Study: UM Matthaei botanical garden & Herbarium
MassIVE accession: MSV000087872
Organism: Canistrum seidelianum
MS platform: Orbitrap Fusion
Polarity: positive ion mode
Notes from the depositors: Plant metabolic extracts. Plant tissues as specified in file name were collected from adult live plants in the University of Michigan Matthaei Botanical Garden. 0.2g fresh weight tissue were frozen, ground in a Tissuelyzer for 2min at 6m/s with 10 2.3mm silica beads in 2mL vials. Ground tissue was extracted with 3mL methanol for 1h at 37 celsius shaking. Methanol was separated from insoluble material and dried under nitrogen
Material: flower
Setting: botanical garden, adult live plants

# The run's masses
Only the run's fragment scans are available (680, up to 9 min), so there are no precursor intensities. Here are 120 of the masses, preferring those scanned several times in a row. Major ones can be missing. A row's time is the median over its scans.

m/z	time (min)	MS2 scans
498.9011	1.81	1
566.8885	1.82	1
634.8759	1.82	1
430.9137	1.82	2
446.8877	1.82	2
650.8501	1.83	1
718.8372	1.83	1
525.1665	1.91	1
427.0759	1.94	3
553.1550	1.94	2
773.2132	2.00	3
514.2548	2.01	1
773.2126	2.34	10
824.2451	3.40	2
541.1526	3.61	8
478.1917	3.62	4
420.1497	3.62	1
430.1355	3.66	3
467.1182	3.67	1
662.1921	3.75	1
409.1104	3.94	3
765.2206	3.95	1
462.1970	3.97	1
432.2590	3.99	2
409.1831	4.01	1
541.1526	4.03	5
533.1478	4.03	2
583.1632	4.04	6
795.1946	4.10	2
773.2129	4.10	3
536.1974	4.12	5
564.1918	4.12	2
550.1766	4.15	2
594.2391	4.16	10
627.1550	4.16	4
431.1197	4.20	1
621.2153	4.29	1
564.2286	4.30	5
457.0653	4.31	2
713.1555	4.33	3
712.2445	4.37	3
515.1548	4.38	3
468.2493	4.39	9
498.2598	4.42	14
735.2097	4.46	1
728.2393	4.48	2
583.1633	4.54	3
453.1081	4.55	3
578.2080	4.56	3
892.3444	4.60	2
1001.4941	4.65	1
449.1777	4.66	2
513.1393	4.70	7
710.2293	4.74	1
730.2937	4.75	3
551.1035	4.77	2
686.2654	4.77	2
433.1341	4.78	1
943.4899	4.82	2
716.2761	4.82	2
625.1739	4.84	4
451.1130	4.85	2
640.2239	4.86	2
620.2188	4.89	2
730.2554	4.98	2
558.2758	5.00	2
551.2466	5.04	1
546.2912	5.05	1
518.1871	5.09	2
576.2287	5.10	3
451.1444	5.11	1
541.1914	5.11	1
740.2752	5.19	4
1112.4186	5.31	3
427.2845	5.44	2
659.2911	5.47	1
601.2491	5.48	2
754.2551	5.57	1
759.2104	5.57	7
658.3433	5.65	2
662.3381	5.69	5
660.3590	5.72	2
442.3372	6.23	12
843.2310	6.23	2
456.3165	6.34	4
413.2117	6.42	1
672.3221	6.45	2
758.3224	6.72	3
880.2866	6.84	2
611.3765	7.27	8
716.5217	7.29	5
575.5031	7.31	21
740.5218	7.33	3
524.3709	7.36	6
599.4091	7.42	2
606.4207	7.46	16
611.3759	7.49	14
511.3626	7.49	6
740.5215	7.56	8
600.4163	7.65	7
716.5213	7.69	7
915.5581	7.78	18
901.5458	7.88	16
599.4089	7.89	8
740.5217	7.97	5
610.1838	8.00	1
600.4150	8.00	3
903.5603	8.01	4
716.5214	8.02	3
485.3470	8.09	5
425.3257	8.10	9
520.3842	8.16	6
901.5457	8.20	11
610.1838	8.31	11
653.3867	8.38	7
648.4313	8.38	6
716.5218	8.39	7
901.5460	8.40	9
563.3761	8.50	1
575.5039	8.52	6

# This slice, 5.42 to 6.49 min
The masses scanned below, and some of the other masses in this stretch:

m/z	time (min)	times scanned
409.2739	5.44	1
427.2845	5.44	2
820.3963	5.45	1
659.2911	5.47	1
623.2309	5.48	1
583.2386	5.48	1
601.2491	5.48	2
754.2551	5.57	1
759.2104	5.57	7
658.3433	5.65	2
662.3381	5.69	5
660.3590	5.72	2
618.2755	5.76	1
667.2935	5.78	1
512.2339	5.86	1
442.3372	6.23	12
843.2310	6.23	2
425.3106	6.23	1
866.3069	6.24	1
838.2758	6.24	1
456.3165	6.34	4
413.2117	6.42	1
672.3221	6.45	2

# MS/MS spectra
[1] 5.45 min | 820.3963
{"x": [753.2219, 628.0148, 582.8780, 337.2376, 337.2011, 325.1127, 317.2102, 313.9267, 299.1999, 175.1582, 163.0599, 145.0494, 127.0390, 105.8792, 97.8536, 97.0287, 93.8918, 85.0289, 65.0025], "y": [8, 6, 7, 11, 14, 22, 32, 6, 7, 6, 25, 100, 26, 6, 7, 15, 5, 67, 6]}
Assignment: Ion C38H62NO18+, likely [M+NH4]+ of C38H58O18; structure open. Class: Prenol lipids.
Structure candidates for C38H58O18 [M+NH4]+, most likely first: C=C1CC23CCC4C(C)(C(=O)O)CCCC45CC(CC1(OC1OC(CO)C(O)C(OC4OC(CO)C(O)C(O)C4O)C1OC1OC(CO)C(O)C(O)C1O)C2)C35: 0.10; other: 0.90

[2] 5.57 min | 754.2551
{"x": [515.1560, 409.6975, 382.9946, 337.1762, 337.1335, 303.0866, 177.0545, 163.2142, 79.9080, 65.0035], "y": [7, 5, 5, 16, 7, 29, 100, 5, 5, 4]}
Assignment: Ion C34H44NO18+, likely [M+NH4]+ of C34H40O18; structure open.

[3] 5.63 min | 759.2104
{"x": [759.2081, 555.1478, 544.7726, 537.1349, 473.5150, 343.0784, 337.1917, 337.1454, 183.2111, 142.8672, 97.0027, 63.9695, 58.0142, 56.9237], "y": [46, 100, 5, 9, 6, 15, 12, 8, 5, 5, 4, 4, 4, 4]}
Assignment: Comes out with scan 2, and the two masses fit one molecule, C34H40O18, as [M+NH4]+ there and [M+Na]+ here. So this ion is probably C34H40NaO18+.

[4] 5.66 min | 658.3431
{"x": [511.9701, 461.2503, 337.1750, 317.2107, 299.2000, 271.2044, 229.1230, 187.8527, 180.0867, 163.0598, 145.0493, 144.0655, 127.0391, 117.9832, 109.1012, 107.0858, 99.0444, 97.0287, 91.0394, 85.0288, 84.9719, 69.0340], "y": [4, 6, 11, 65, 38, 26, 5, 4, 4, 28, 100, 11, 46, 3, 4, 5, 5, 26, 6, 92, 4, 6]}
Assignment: Ion C32H52NO13+, likely [M+NH4]+ of C32H48O13; structure open.

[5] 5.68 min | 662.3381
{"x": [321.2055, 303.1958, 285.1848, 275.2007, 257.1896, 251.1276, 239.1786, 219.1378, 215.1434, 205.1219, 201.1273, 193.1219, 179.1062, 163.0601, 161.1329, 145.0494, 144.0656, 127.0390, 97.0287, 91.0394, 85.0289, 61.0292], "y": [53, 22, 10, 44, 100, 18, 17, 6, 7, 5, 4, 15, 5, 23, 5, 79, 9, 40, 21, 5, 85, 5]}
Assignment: Ion C31H52NO14+, likely [M+NH4]+ of C31H48O14; structure open.
Structure candidates for C31H48O14 [M+NH4]+, most likely first: CC1(C(=O)OC2OC(CO)C(O)C(O)C2O)CCCC2(C)C3CCC4(OC5OC(CO)C(O)C(O)C5O)CC3(CCC12)CC4=O: 0.18; C=C1C2CCC3C4(C)CC(OC5OC(CO)C(O)C(O)C5OC5OC(CO)C(O)C(O)C5O)CC(C(=O)O)C4CCC3(C2)C1O: 0.04; other: 0.78

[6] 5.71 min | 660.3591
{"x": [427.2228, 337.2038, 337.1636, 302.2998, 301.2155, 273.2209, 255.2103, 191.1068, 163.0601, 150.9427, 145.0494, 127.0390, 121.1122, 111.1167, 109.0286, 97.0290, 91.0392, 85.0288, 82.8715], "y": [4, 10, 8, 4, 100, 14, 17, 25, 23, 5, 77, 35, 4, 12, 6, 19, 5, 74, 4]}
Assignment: [M+NH4]+ of C32H50O13; probably Steviolbioside, C=C1CC23CCC4C(C)(C(=O)O)CCCC4(C)C2CCC1(OC1OC(CO)C(O)C(O)C1OC1OC(CO)C(O)C(O)C1O)C3 or a near isomer.
Structure candidates for C32H50O13 [M+NH4]+, most likely first: Steviolbioside, C=C1CC23CCC4C(C)(C(=O)O)CCCC4(C)C2CCC1(OC1OC(CO)C(O)C(O)C1OC1OC(CO)C(O)C(O)C1O)C3: 0.41; C=C1CC2C3CC4C(CCCC4(C)C(=O)O)C2C(C)CC1(OC1OC(CO)C(O)C(O)C1OC1OC(CO)C(O)C(O)C1O)C3: 0.05; other: 0.54

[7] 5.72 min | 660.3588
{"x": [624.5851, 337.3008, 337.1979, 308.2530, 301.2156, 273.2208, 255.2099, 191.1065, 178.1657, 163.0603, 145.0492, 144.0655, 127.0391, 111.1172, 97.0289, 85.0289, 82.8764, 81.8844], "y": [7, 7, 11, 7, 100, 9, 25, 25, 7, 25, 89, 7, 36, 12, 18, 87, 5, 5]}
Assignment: [M+NH4]+ of C32H50O13; probably Steviolbioside, C=C1CC23CCC4C(C)(C(=O)O)CCCC4(C)C2CCC1(OC1OC(CO)C(O)C(O)C1OC1OC(CO)C(O)C(O)C1O)C3 or a near isomer. Class: Prenol lipids.
Structure candidates for C32H50O13 [M+NH4]+, most likely first: Steviolbioside, C=C1CC23CCC4C(C)(C(=O)O)CCCC4(C)C2CCC1(OC1OC(CO)C(O)C(O)C1OC1OC(CO)C(O)C(O)C1O)C3: 0.41; C=C1CC2C3CC4C(CCCC4(C)C(=O)O)C2C(C)CC1(OC1OC(CO)C(O)C(O)C1OC1OC(CO)C(O)C(O)C1O)C3: 0.05; other: 0.54

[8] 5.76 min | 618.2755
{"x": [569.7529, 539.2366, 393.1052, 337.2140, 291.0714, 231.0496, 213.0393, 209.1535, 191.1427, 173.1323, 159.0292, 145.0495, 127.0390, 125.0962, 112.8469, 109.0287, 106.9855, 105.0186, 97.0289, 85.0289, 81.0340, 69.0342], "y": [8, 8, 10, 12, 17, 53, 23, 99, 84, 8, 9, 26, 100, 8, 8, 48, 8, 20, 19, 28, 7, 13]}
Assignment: Best ion formula, uncertain: C28H44NO14+.

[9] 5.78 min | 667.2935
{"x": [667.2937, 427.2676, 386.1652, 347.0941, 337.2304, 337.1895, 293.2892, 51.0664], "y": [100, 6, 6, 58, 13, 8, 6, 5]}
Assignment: Best ion formula, uncertain: C31H48NaO14+.

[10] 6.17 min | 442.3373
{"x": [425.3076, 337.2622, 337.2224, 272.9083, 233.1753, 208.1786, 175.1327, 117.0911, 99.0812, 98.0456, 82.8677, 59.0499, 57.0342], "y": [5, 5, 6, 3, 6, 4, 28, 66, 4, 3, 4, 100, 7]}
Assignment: [M+NH4]+ of C21H44O8, probably PPG (7), CC(O)COC(C)COC(C)COC(C)COC(C)COC(C)COC(C)CO.
Structure candidates for C21H44O8 [M+NH4]+, most likely first: PPG (7), CC(O)COC(C)COC(C)COC(C)COC(C)COC(C)COC(C)CO: 0.85; CC(O)COCC(C)OCC(C)OCC(C)OCC(C)OCC(C)OCC(C)O: 0.03; other: 0.12

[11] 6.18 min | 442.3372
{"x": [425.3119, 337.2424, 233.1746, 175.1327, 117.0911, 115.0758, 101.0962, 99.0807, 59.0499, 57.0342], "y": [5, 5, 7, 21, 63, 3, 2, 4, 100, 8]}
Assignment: [M+NH4]+ of C21H44O8, probably PPG (7), CC(O)COC(C)COC(C)COC(C)COC(C)COC(C)COC(C)CO. Class: Organooxygen compounds.
Structure candidates for C21H44O8 [M+NH4]+, most likely first: PPG (7), CC(O)COC(C)COC(C)COC(C)COC(C)COC(C)COC(C)CO: 0.86; CC(O)COCC(C)OCC(C)OCC(C)OCC(C)OCC(C)OCC(C)O: 0.03; other: 0.11

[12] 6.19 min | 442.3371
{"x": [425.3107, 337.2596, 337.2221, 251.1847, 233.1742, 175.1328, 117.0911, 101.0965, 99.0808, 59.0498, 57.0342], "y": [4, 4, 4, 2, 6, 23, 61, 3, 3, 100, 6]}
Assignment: [M+NH4]+ of C21H44O8, probably PPG (7), CC(O)COC(C)COC(C)COC(C)COC(C)COC(C)COC(C)CO.
Structure candidates for C21H44O8 [M+NH4]+, most likely first: PPG (7), CC(O)COC(C)COC(C)COC(C)COC(C)COC(C)COC(C)CO: 0.86; CC(O)COCC(C)OCC(C)OCC(C)OCC(C)OCC(C)OCC(C)O: 0.03; other: 0.11

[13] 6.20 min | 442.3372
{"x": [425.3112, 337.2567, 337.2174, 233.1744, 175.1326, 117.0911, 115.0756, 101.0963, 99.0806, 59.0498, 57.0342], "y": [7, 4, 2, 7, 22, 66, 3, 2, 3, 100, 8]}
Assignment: [M+NH4]+ of C21H44O8, probably PPG (7), CC(O)COC(C)COC(C)COC(C)COC(C)COC(C)COC(C)CO. Class: Organooxygen compounds.
Structure candidates for C21H44O8 [M+NH4]+, most likely first: PPG (7), CC(O)COC(C)COC(C)COC(C)COC(C)COC(C)COC(C)CO: 0.86; CC(O)COCC(C)OCC(C)OCC(C)OCC(C)OCC(C)OCC(C)O: 0.03; other: 0.11

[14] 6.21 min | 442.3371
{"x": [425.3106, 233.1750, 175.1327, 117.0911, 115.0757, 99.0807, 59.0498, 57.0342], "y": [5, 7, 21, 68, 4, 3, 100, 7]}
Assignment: [M+NH4]+ of C21H44O8, probably PPG (7), CC(O)COC(C)COC(C)COC(C)COC(C)COC(C)COC(C)CO. Class: Organooxygen compounds.
Structure candidates for C21H44O8 [M+NH4]+, most likely first: PPG (7), CC(O)COC(C)COC(C)COC(C)COC(C)COC(C)COC(C)CO: 0.86; CC(O)COCC(C)OCC(C)OCC(C)OCC(C)OCC(C)OCC(C)O: 0.03; other: 0.11

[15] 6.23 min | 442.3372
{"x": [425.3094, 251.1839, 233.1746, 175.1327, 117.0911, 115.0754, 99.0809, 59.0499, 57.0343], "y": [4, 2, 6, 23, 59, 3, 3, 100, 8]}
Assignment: [M+NH4]+ of C21H44O8, probably PPG (7), CC(O)COC(C)COC(C)COC(C)COC(C)COC(C)COC(C)CO. Class: Organooxygen compounds.
Structure candidates for C21H44O8 [M+NH4]+, most likely first: PPG (7), CC(O)COC(C)COC(C)COC(C)COC(C)COC(C)COC(C)CO: 0.86; CC(O)COCC(C)OCC(C)OCC(C)OCC(C)OCC(C)OCC(C)O: 0.03; other: 0.11

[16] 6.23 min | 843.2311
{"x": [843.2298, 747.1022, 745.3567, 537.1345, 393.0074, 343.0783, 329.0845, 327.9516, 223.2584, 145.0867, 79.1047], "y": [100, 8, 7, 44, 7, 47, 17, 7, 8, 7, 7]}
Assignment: Ion C38H44NaO20+, likely [M+Na]+ of C38H44O20; structure open.
Structure candidates for C38H44O20 [M+Na]+, most likely first: Smiglaside C (Not validated), COc1cc(C=CC(=O)OCC2OC(CO)(OC3OC(COC(C)=O)C(OC(C)=O)C(O)C3OC(C)=O)C(OC(=O)C=Cc3ccc(O)c(OC)c3)C2O)ccc1O: 0.23; COc1cc(C=CC(=O)OCC2OC(CO)(OC3OC(COC(C)=O)C(O)C(OC(C)=O)C3OC(C)=O)C(OC(=O)C=Cc3ccc(O)c(OC)c3)C2O)ccc1O (in silico): 0.03; other: 0.74

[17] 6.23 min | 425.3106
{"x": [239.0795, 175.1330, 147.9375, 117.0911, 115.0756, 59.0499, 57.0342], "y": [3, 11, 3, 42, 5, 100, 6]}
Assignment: Elutes with scan 10, and together they fit one molecule, C21H44O8, as [M+NH4]+ there and [M+H]+ here. C21H44O8, seen as [M+H]+. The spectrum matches PPG (7), CC(O)COC(C)COC(C)COC(C)COC(C)COC(C)COC(C)CO (MSI level 2). Stereochemistry is not determined.

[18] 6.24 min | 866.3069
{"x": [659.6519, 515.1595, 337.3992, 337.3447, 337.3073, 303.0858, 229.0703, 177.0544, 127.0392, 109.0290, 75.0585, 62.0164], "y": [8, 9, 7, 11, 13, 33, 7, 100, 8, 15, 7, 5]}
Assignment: Low-mass fragments fit 127.0392 C6H7O3+, 109.0290 C6H5O2+.

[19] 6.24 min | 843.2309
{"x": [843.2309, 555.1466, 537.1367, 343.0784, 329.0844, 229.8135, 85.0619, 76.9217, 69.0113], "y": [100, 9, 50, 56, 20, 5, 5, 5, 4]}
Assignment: Ion C38H44NaO20+, likely [M+Na]+ of C38H44O20; structure open.
Structure candidates for C38H44O20 [M+Na]+, most likely first: Smiglaside C (Not validated), COc1cc(C=CC(=O)OCC2OC(CO)(OC3OC(COC(C)=O)C(OC(C)=O)C(O)C3OC(C)=O)C(OC(=O)C=Cc3ccc(O)c(OC)c3)C2O)ccc1O: 0.23; COc1cc(C=CC(=O)OCC2OC(CO)(OC3OC(COC(C)=O)C(O)C(OC(C)=O)C3OC(C)=O)C(OC(=O)C=Cc3ccc(O)c(OC)c3)C2O)ccc1O (in silico): 0.03; other: 0.74

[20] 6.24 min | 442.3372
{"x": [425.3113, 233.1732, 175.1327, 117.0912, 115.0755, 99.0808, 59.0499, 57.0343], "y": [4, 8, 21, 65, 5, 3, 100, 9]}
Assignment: [M+NH4]+ of C21H44O8, probably PPG (7), CC(O)COC(C)COC(C)COC(C)COC(C)COC(C)COC(C)CO.
Structure candidates for C21H44O8 [M+NH4]+, most likely first: PPG (7), CC(O)COC(C)COC(C)COC(C)COC(C)COC(C)COC(C)CO: 0.86; CC(O)COCC(C)OCC(C)OCC(C)OCC(C)OCC(C)OCC(C)O: 0.03; other: 0.11

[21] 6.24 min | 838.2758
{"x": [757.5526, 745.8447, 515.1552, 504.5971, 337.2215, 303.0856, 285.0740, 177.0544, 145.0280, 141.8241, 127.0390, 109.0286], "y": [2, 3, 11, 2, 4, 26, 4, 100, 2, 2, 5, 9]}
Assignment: Elutes with scan 16, and the two masses fit one molecule, C38H44O20, as [M+Na]+ there and [M+NH4]+ here. Smiglaside C (Not validated), COc1cc(C=CC(=O)OCC2OC(CO)(OC3OC(COC(C)=O)C(OC(C)=O)C(O)C3OC(C)=O)C(OC(=O)C=Cc3ccc(O)c(OC)c3)C2O)ccc1O or a close isomer (C38H44O20, [M+NH4]+).
Structure candidates for C38H44O20 [M+NH4]+, most likely first: Smiglaside C (Not validated), COc1cc(C=CC(=O)OCC2OC(CO)(OC3OC(COC(C)=O)C(OC(C)=O)C(O)C3OC(C)=O)C(OC(=O)C=Cc3ccc(O)c(OC)c3)C2O)ccc1O: 0.35; COc1cc(C=CC(=O)OCC2OC(COC(C)=O)(OC3OC(COC(C)=O)C(O)C(O)C3O)C(OC(=O)C=Cc3ccc(O)c(OC)c3)C2OC(C)=O)ccc1O: 0.03; other: 0.62

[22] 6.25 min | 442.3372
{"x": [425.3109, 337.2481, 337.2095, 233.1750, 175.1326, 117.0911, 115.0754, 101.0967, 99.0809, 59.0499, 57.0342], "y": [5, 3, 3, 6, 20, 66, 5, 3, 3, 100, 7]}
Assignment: [M+NH4]+ of C21H44O8, probably PPG (7), CC(O)COC(C)COC(C)COC(C)COC(C)COC(C)COC(C)CO.
Structure candidates for C21H44O8 [M+NH4]+, most likely first: PPG (7), CC(O)COC(C)COC(C)COC(C)COC(C)COC(C)COC(C)CO: 0.86; CC(O)COCC(C)OCC(C)OCC(C)OCC(C)OCC(C)OCC(C)O: 0.03; other: 0.11

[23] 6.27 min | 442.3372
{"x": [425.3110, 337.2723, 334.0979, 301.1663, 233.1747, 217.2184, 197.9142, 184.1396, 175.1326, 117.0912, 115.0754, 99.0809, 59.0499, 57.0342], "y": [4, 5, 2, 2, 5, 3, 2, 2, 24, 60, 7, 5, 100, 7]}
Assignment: [M+NH4]+ of C21H44O8, probably PPG (7), CC(O)COC(C)COC(C)COC(C)COC(C)COC(C)COC(C)CO. Class: Organooxygen compounds.
Structure candidates for C21H44O8 [M+NH4]+, most likely first: PPG (7), CC(O)COC(C)COC(C)COC(C)COC(C)COC(C)COC(C)CO: 0.86; CC(O)COCC(C)OCC(C)OCC(C)OCC(C)OCC(C)OCC(C)O: 0.03; other: 0.11

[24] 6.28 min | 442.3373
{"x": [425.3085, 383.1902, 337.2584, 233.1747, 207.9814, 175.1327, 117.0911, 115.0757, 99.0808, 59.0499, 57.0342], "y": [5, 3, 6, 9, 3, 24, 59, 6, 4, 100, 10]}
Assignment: [M+NH4]+ of C21H44O8, probably PPG (7), CC(O)COC(C)COC(C)COC(C)COC(C)COC(C)COC(C)CO.
Structure candidates for C21H44O8 [M+NH4]+, most likely first: PPG (7), CC(O)COC(C)COC(C)COC(C)COC(C)COC(C)COC(C)CO: 0.86; CC(O)COCC(C)OCC(C)OCC(C)OCC(C)OCC(C)OCC(C)O: 0.03; other: 0.11

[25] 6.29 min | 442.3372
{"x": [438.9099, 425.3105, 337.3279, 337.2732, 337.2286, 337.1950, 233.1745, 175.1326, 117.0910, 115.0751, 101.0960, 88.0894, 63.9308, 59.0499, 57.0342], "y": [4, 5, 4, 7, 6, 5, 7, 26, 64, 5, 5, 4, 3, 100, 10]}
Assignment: [M+NH4]+ of C21H44O8, probably PPG (7), CC(O)COC(C)COC(C)COC(C)COC(C)COC(C)COC(C)CO. Class: Organooxygen compounds.
Structure candidates for C21H44O8 [M+NH4]+, most likely first: PPG (7), CC(O)COC(C)COC(C)COC(C)COC(C)COC(C)COC(C)CO: 0.85; CC(O)COCC(C)OCC(C)OCC(C)OCC(C)OCC(C)OCC(C)O: 0.03; other: 0.12

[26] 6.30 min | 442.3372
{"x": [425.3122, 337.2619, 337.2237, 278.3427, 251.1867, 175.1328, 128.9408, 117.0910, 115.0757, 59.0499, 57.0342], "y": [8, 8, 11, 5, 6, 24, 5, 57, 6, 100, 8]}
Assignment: [M+NH4]+ of C21H44O8, probably PPG (7), CC(O)COC(C)COC(C)COC(C)COC(C)COC(C)COC(C)CO.
Structure candidates for C21H44O8 [M+NH4]+, most likely first: PPG (7), CC(O)COC(C)COC(C)COC(C)COC(C)COC(C)COC(C)CO: 0.85; CC(O)COCC(C)OCC(C)OCC(C)OCC(C)OCC(C)OCC(C)O: 0.03; other: 0.12

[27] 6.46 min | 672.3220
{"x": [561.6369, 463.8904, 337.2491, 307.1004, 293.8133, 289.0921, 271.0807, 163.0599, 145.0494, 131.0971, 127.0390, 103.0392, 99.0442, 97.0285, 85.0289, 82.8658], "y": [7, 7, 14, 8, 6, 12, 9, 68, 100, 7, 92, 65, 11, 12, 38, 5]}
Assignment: Ion C32H50NO14+, likely [M+NH4]+ of C32H46O14; structure open.

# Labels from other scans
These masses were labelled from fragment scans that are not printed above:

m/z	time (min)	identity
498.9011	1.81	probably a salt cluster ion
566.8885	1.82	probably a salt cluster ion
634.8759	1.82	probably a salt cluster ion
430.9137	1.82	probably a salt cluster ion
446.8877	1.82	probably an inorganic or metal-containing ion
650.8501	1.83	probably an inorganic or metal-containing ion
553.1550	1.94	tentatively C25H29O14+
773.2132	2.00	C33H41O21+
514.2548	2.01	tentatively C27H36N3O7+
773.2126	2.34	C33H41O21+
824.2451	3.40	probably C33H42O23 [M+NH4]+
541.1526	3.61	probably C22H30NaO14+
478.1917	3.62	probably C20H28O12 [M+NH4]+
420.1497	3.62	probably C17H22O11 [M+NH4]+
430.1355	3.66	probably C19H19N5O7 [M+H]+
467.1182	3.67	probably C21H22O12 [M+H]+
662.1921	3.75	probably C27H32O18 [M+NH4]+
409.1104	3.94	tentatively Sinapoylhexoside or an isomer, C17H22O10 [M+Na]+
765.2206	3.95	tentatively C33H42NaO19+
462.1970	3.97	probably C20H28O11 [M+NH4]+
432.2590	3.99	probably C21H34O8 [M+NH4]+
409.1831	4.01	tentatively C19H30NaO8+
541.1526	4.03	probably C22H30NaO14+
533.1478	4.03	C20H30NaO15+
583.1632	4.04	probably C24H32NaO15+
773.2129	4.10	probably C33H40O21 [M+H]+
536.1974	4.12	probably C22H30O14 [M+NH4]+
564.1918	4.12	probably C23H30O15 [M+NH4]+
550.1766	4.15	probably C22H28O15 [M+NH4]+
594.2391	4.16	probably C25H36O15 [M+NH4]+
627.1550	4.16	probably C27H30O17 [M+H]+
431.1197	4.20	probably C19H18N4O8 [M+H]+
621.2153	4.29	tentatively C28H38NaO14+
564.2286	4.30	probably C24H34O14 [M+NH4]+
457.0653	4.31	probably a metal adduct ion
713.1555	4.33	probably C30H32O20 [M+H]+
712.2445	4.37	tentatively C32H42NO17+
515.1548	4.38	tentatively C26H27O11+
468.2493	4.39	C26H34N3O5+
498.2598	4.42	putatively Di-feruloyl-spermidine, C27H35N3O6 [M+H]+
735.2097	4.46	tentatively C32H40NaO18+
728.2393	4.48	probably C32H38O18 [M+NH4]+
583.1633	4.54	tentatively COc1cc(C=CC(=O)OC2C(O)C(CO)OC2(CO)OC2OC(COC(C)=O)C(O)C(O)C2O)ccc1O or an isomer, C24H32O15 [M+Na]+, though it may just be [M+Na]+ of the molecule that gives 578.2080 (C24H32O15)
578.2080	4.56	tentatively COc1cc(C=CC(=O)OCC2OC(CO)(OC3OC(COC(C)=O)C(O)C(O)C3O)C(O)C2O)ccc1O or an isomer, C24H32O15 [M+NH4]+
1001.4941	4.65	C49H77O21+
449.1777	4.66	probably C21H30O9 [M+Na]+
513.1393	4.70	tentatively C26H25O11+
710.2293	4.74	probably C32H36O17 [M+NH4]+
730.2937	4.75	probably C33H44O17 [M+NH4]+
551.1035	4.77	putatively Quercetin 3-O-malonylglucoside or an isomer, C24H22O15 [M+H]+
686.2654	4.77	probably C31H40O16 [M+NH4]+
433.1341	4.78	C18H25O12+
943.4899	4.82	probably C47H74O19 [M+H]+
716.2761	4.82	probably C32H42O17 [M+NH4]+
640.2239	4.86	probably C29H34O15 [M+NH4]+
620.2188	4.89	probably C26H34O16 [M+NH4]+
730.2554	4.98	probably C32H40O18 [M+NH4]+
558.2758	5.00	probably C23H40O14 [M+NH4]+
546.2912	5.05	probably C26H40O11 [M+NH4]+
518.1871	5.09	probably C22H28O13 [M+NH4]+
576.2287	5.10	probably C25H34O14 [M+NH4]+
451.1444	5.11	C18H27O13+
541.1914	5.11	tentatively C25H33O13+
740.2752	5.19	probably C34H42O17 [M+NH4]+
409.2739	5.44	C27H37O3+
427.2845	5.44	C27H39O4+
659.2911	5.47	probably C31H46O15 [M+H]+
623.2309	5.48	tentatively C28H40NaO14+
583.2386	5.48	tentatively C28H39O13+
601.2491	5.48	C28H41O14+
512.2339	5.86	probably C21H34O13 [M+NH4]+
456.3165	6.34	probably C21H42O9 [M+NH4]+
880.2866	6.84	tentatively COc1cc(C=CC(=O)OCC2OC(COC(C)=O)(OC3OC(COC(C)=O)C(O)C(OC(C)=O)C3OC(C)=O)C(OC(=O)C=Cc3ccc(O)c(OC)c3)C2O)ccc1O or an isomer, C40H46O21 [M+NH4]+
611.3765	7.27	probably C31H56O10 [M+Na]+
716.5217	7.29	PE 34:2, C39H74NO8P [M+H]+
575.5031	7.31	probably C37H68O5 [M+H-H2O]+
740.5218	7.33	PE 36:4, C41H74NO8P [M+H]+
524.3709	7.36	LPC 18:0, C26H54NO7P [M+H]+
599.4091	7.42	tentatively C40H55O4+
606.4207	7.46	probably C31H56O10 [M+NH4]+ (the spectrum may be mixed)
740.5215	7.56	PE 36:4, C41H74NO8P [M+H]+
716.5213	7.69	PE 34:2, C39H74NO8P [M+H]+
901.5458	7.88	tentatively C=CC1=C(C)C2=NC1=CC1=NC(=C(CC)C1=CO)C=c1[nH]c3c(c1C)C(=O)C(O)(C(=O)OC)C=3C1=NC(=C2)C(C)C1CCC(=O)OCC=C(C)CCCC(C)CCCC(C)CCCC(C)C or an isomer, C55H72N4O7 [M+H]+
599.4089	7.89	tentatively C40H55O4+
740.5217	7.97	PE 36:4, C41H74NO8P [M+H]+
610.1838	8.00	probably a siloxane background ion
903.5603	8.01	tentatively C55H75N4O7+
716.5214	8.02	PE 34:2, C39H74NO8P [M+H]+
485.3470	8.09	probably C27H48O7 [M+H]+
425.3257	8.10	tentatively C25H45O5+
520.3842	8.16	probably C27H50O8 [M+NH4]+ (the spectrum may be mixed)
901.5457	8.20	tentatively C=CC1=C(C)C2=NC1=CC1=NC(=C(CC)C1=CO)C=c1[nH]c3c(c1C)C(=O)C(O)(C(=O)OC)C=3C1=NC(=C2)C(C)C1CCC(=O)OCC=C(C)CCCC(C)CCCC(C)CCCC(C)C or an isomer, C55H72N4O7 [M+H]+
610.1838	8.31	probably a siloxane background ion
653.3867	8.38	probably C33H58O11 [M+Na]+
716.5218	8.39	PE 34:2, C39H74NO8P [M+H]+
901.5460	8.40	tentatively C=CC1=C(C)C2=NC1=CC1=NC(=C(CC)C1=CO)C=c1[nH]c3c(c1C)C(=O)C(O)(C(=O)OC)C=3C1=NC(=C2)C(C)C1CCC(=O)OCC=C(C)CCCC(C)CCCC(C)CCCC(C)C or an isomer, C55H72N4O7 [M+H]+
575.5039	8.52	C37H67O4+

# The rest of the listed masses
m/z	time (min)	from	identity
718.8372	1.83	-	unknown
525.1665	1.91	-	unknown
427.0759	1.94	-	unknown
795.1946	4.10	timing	probably [M+Na]+ of the molecule that gives 773.2129 (C33H40O21)
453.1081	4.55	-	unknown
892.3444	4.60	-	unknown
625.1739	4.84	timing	probably [M+Na]+ of the molecule that gives 620.2188 (C26H34O16)
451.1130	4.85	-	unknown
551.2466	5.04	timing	probably [M+Na]+ of the molecule that gives 546.2912 (C26H40O11)
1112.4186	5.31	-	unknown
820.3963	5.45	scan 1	probably C38H58O18 [M+NH4]+
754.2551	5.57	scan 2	probably C34H40O18 [M+NH4]+
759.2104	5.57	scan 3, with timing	probably [M+Na]+ of the molecule that gives 754.2551 (C34H40O18)
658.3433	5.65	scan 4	probably C32H48O13 [M+NH4]+
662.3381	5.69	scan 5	probably C31H48O14 [M+NH4]+
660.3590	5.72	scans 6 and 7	likely Steviolbioside or an isomer, C32H50O13 [M+NH4]+
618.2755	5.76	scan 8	tentatively C28H44NO14+
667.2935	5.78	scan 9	tentatively C31H48NaO14+
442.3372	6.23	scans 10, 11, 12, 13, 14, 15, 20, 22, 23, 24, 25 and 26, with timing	probably [M+NH4]+ of the molecule that gives 425.3106 (putatively PPG (7)), usually a lab contaminant
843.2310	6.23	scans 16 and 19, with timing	probably [M+Na]+ of the molecule that gives 838.2758 (Smiglaside C (Not validated) or an isomer)
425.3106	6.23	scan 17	putatively PPG (7), C21H44O8 [M+H]+, usually a lab contaminant
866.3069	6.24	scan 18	unknown
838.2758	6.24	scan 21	Smiglaside C (Not validated) or an isomer, C38H44O20 [M+NH4]+
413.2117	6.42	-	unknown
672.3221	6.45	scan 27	probably C32H46O14 [M+NH4]+
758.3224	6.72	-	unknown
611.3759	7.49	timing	probably [M+Na]+ of the molecule that gives 606.4207 (C31H56O10)
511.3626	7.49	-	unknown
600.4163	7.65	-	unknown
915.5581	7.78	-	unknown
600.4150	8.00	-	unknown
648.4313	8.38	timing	probably [M+NH4]+ of the molecule that gives 653.3867 (C33H58O11)
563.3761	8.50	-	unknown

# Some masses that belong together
- At 4.10 min, 2 masses probably come from one molecule, C33H40O21: 773.2129 [M+H]+ and 795.1946 [M+Na]+.
- At 4.89 min, 2 masses probably come from one molecule, C26H34O16: 620.2188 [M+NH4]+ and 625.1739 [M+Na]+.
- At 5.05 min, 2 masses probably come from one molecule, C26H40O11: 546.2912 [M+NH4]+ and 551.2466 [M+Na]+.
- At 5.57 min, 2 masses probably come from one molecule, C34H40O18: 754.2551 [M+NH4]+ and 759.2104 [M+Na]+.
- At 6.23 min, 2 masses probably come from one molecule, putatively PPG (7) (C21H44O8), usually a lab contaminant: 425.3106 [M+H]+ and 442.3372 [M+NH4]+.
- At 6.24 min, 2 masses probably come from one molecule, Smiglaside C (Not validated) or an isomer (C38H44O20): 838.2758 [M+NH4]+ and 843.2310 [M+Na]+.
- At 7.46 min, 2 masses probably come from one molecule, C31H56O10: 606.4207 [M+NH4]+ and 611.3759 [M+Na]+.
- At 8.38 min, 2 masses probably come from one molecule, C33H58O11: 653.3867 [M+Na]+ and 648.4313 [M+NH4]+.